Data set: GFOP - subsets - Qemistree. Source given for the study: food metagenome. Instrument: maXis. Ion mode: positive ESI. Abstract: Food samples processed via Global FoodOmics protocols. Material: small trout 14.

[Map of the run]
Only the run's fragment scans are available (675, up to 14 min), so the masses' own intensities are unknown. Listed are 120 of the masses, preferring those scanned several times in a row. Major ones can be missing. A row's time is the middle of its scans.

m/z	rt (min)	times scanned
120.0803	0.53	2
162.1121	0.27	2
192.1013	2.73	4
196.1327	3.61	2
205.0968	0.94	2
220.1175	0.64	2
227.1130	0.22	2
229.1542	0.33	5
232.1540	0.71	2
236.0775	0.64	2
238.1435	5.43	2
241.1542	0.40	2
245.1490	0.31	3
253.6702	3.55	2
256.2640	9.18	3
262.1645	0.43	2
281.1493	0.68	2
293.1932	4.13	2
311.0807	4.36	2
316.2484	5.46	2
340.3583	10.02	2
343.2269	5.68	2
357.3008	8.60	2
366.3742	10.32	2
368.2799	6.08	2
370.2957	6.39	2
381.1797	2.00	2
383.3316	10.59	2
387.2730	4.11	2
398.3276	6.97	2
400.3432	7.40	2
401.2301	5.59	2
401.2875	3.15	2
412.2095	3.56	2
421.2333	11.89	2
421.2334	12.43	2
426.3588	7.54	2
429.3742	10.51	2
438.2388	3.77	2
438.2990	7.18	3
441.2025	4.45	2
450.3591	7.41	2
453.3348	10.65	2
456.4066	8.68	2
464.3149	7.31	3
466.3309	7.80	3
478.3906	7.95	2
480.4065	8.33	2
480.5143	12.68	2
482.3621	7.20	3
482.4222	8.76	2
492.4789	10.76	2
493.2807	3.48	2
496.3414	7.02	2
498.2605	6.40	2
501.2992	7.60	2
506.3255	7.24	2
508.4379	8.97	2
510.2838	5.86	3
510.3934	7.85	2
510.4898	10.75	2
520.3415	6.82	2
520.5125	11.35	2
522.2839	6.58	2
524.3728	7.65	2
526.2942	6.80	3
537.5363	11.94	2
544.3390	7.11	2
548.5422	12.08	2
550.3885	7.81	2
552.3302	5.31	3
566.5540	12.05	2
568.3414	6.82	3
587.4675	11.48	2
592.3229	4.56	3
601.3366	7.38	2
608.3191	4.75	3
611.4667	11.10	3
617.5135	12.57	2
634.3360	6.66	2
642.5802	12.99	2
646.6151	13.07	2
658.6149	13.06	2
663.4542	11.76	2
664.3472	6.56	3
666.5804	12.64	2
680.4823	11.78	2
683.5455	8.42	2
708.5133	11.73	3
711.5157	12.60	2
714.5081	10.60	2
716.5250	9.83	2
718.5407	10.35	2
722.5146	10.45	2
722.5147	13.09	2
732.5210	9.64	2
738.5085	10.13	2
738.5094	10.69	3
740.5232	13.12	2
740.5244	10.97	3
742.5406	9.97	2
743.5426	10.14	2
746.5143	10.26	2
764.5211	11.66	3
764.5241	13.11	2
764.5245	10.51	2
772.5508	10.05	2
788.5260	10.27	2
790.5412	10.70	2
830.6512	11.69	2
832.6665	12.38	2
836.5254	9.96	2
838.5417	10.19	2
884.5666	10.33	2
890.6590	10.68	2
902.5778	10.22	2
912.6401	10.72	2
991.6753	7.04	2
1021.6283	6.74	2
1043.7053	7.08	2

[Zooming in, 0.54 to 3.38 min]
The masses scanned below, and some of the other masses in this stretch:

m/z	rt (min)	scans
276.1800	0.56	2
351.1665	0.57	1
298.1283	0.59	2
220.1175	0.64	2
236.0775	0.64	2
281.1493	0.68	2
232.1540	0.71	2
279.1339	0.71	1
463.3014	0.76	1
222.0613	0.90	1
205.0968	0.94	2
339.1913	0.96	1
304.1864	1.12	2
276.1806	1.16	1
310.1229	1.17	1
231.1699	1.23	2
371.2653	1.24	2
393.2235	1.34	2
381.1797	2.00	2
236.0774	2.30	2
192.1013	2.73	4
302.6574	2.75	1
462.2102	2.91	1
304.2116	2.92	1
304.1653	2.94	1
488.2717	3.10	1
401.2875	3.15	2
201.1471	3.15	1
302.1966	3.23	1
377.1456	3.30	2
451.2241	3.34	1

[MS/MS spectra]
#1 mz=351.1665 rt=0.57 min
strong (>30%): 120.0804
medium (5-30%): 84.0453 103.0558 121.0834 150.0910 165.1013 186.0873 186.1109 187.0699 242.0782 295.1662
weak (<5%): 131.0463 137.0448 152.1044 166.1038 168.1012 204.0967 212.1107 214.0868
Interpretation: [M+H]+ of C16H22N4O5; probably Phe-Gln-Gly, NC(=O)CCC(NC(=O)C(N)Cc1ccccc1)C(=O)NCC(=O)O or a near isomer.
Peak formulas, by exact mass: m/z 295.1662 C15H23N2O4+ (loss of CN2O); m/z 242.0782 C9H12N3O5+; m/z 204.0967 C7H14N3O4+; m/z 187.0699 C7H11N2O4+; m/z 186.0873 C7H12N3O3+; m/z 168.1012 C9H14NO2+; m/z 165.1013 C9H13N2O+; m/z 150.0910 C9H12NO+; m/z 120.0804 C8H10N+; m/z 84.0453 C4H6NO+

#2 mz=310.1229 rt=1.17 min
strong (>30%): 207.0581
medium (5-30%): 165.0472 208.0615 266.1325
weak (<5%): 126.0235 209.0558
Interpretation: Precursor loses CO2 to 266.1325. Formula candidates: C14H20N3O3S+, score 0.46.

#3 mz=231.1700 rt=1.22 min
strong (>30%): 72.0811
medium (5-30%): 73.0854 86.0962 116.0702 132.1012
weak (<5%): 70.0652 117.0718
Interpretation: The ion is C11H23N2O3+.
Peak formulas, by exact mass: m/z 132.1012 C6H14NO2+ (loss of C5H9NO); m/z 116.0702 C5H10NO2+; m/z 86.0962 C5H12N+; m/z 72.0811 C4H10N+

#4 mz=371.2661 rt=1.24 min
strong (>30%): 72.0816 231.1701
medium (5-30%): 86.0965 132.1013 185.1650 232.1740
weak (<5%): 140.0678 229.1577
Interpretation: By mass alone: 86.0965 C5H12N+, 72.0816 C4H10N+. Formula candidates: C18H35N4O4+, score 0.47.

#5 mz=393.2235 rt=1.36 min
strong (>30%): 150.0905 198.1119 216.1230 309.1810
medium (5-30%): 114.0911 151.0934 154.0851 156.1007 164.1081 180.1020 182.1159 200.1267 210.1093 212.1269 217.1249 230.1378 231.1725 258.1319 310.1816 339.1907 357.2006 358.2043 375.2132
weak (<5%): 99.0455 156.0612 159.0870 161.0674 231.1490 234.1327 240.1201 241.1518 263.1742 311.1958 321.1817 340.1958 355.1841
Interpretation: Ion C17H33N2O8+, likely [M+H]+ of C17H32N2O8; structure open.
Peak formulas, by exact mass: m/z 375.2132 C17H31N2O7+ (loss of H2O); m/z 357.2006 C17H29N2O6+ (loss of 2 H2O); m/z 339.1907 C17H27N2O5+ (loss of 3 H2O); m/z 321.1817 C17H25N2O4+; m/z 309.1810 C16H25N2O4+; m/z 258.1319 C12H20NO5+; m/z 234.1327 C10H20NO5+; m/z 231.1725 C16H23O+; m/z 230.1378 C11H20NO4+; m/z 216.1230 C10H18NO4+; m/z 212.1269 C11H18NO3+; m/z 200.1267 C10H18NO3+; m/z 198.1119 C10H16NO3+; m/z 182.1159 C10H16NO2+; m/z 180.1020 C10H14NO2+; m/z 164.1081 C10H14NO+; m/z 156.1007 C8H14NO2+; m/z 154.0851 C8H12NO2+; m/z 150.0905 C9H12NO+; m/z 114.0911 C6H12NO+

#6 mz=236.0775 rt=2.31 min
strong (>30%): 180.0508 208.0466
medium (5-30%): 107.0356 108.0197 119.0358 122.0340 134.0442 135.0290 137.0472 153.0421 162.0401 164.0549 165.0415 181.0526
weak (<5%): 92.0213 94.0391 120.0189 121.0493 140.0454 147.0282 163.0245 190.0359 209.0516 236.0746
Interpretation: Ion C9H10N5O3+, likely [M+H]+ of C9H9N5O3; structure open.
Peak formulas, by exact mass: m/z 208.0466 C7H6N5O3+ (loss of C2H4); m/z 180.0508 C6H6N5O2+ (loss of C3H4O); m/z 165.0415 C6H5N4O2+ (loss of C3H5NO); m/z 162.0401 C6H4N5O+ (loss of C3H6O2); m/z 135.0290 C5H3N4O+; m/z 122.0340 C5H4N3O+; m/z 119.0358 C5H3N4+; m/z 108.0197 C4H2N3O+; m/z 107.0356 C4H3N4+
Possible structures for C9H9N5O3 [M+H]+ (probability): CCOC(=O)c1cnc2[nH]c(N)nc(=O)c2n1 (in silico) (17%); ethyl 2-amino-4-oxo-3H-pteridine-7-carboxylate, CCOC(=O)c1cnc2c(=O)[nH]c(N)nc2n1 (in silico) (5%); not listed (78%)

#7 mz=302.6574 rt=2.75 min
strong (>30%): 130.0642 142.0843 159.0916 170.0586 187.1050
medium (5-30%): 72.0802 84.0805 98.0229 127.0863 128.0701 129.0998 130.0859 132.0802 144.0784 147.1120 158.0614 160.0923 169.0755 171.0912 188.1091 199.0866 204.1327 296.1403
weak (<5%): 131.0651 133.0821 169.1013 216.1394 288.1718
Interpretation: By mass alone: 84.0805 C5H10N+, 72.0802 C4H10N+. Possible markers: 84.0805 (lysine or pipecolate immonium).

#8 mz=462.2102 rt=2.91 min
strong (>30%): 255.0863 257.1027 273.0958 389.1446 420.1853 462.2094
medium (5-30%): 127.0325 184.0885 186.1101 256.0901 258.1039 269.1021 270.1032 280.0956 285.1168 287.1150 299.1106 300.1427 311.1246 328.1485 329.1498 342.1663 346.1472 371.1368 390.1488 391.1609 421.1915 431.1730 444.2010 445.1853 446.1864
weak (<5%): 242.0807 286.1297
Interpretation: Unassigned.

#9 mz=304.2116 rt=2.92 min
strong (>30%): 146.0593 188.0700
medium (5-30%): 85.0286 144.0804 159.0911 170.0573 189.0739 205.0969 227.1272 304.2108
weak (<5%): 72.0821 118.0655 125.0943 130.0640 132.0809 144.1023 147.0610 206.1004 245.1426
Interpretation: Ion formula probably C15H30NO5+. This spectrum alone may not be enough to confirm it. Much of the strong signal is not assigned to this ion.

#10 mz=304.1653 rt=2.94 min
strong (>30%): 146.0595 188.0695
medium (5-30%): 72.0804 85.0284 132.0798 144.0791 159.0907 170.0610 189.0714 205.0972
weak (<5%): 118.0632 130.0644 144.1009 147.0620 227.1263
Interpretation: [M+H]+ of C16H21N3O3; a weak lead is Val-trp, CC(C)C(N)C(=O)NC(Cc1c[nH]c2ccccc12)C(=O)O or something close to it.
Peak formulas, by exact mass: m/z 205.0972 C11H13N2O2+ (loss of C5H9NO); m/z 188.0695 C11H10NO2+; m/z 170.0610 C11H8NO+; m/z 159.0907 C10H11N2+; m/z 146.0595 C9H8NO+; m/z 132.0798 C9H10N+; m/z 130.0644 C9H8N+; m/z 85.0284 C4H5O2+; m/z 72.0804 C4H10N+

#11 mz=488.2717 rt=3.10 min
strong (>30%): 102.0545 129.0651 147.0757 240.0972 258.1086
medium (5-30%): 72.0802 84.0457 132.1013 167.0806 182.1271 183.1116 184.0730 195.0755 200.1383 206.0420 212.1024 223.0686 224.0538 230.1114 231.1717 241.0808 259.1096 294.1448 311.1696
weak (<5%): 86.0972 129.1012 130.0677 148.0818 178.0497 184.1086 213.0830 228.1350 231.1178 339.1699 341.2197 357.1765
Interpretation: Ion C21H38N5O8+, likely [M+H]+ of C21H37N5O8; structure open.
Peak formulas, by exact mass: m/z 294.1448 C14H20N3O4+; m/z 258.1086 C10H16N3O5+; m/z 241.0808 C10H13N2O5+; m/z 240.0972 C10H14N3O4+; m/z 231.1717 C11H23N2O3+; m/z 231.1178 C18H15+; m/z 230.1114 C9H16N3O4+; m/z 228.1350 C10H18N3O3+; m/z 213.0830 C4H13N4O6+; m/z 212.1024 C9H14N3O3+; m/z 200.1383 C9H18N3O2+; m/z 195.0755 C9H11N2O3+; m/z 183.1116 C9H15N2O2+; m/z 182.1271 C9H16N3O+; m/z 167.0806 C8H11N2O2+; m/z 147.0757 C5H11N2O3+; m/z 132.1013 C6H14NO2+; m/z 129.1012 C6H13N2O+; m/z 129.0651 C5H9N2O2+; m/z 102.0545 C4H8NO2+; m/z 72.0802 C4H10N+
Possible structures for C21H37N5O8 [M+H]+ (probability): CC(C)CC(NC(=O)C(NC(=O)C(CCC(N)=O)NC(=O)C(N)CCC(=O)O)C(C)C)C(=O)O (in silico) (13%); CCC(C)C(NC(=O)C(NC(=O)C(CCC(N)=O)NC(=O)C(N)CCC(=O)O)C(C)C)C(=O)O (in silico) (4%); not listed (83%)

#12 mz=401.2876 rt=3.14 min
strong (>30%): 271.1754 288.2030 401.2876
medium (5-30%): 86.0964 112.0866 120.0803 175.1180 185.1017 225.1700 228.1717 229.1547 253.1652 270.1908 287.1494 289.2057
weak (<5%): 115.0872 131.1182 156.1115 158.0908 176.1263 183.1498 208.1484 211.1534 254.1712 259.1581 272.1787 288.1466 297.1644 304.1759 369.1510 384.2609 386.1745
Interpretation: [M+H]+ of C18H36N6O4; probably leucylisoleucylarginine, CCC(C)C(NC(=O)C(N)CC(C)C)C(=O)NC(CCCN=C(N)N)C(=O)O or a near isomer.
Peak formulas, by exact mass: m/z 401.2876 C18H37N6O4+ precursor; m/z 288.2030 C12H26N5O3+; m/z 271.1754 C12H23N4O3+; m/z 270.1908 C12H24N5O2+; m/z 253.1652 C12H21N4O2+; m/z 229.1547 C11H21N2O3+; m/z 225.1700 C11H21N4O+; m/z 185.1017 C7H13N4O2+; m/z 175.1180 C6H15N4O2+; m/z 120.0803 C8H10N+; m/z 112.0866 C5H10N3+; m/z 86.0964 C5H12N+

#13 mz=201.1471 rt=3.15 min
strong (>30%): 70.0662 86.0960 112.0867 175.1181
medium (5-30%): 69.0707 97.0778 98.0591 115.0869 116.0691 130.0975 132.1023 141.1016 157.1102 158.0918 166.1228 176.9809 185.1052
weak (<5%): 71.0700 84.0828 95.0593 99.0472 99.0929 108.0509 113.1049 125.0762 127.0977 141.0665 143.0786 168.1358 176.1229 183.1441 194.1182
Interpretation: No annotation.

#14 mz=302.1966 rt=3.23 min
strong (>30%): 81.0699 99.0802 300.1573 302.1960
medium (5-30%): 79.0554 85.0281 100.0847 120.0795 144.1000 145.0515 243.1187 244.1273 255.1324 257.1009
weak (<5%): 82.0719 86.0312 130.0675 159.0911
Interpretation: Ion formula probably C15H28NO5+. This spectrum alone may not be enough to confirm it.
Peak formulas, by exact mass: m/z 302.1960 C15H28NO5+ precursor; m/z 120.0795 C8H10N+; m/z 99.0802 C6H11O+; m/z 85.0281 C4H5O2+; m/z 81.0699 C6H9+; m/z 79.0554 C6H7+

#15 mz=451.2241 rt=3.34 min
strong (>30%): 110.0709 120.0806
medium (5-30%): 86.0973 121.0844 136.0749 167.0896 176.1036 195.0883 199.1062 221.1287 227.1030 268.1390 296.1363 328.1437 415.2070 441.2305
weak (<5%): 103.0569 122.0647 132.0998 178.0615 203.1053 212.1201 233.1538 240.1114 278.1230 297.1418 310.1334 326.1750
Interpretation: By mass alone: 120.0806 C8H10N+, 86.0973 C5H12N+. Possible markers: 120.0806 (phenylalanine immonium).

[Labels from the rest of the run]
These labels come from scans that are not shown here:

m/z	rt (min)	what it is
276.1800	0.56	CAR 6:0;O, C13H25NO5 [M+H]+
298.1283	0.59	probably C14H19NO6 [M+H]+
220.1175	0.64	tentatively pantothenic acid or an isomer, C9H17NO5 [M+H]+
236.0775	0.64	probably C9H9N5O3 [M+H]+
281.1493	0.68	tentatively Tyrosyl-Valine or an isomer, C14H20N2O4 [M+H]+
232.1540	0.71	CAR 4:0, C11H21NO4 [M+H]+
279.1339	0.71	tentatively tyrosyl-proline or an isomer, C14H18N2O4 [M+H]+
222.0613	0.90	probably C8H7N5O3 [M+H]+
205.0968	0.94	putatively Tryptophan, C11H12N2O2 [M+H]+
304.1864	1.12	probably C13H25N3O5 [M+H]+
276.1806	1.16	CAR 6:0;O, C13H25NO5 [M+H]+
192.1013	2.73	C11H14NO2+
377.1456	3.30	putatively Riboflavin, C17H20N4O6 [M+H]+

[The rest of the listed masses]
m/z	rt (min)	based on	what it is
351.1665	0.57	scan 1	likely Phe-Gln-Gly or an isomer, C16H22N4O5 [M+H]+
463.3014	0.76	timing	probably [2M+H]+ of the molecule that gives 232.1540 (CAR 4:0)
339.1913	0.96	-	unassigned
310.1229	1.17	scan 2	unassigned
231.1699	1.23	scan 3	C11H23N2O3+
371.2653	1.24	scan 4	unassigned
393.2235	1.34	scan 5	probably C17H32N2O8 [M+H]+
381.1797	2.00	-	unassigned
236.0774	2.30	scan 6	probably C9H9N5O3 [M+H]+
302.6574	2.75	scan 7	unassigned
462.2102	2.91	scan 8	unassigned
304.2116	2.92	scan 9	tentatively C15H30NO5+ (the spectrum may be mixed)
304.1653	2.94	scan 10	tentatively Val-trp or an isomer, C16H21N3O3 [M+H]+
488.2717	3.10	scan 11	probably C21H37N5O8 [M+H]+
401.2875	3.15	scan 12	likely leucylisoleucylarginine or an isomer, C18H36N6O4 [M+H]+
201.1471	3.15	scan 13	unassigned
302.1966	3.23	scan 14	tentatively C15H28NO5+
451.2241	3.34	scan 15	unassigned

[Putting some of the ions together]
- At 0.71 min, 2 masses probably come from one molecule, CAR 4:0 (C11H21NO4): 232.1540 [M+H]+ and 463.3014 [2M+H]+.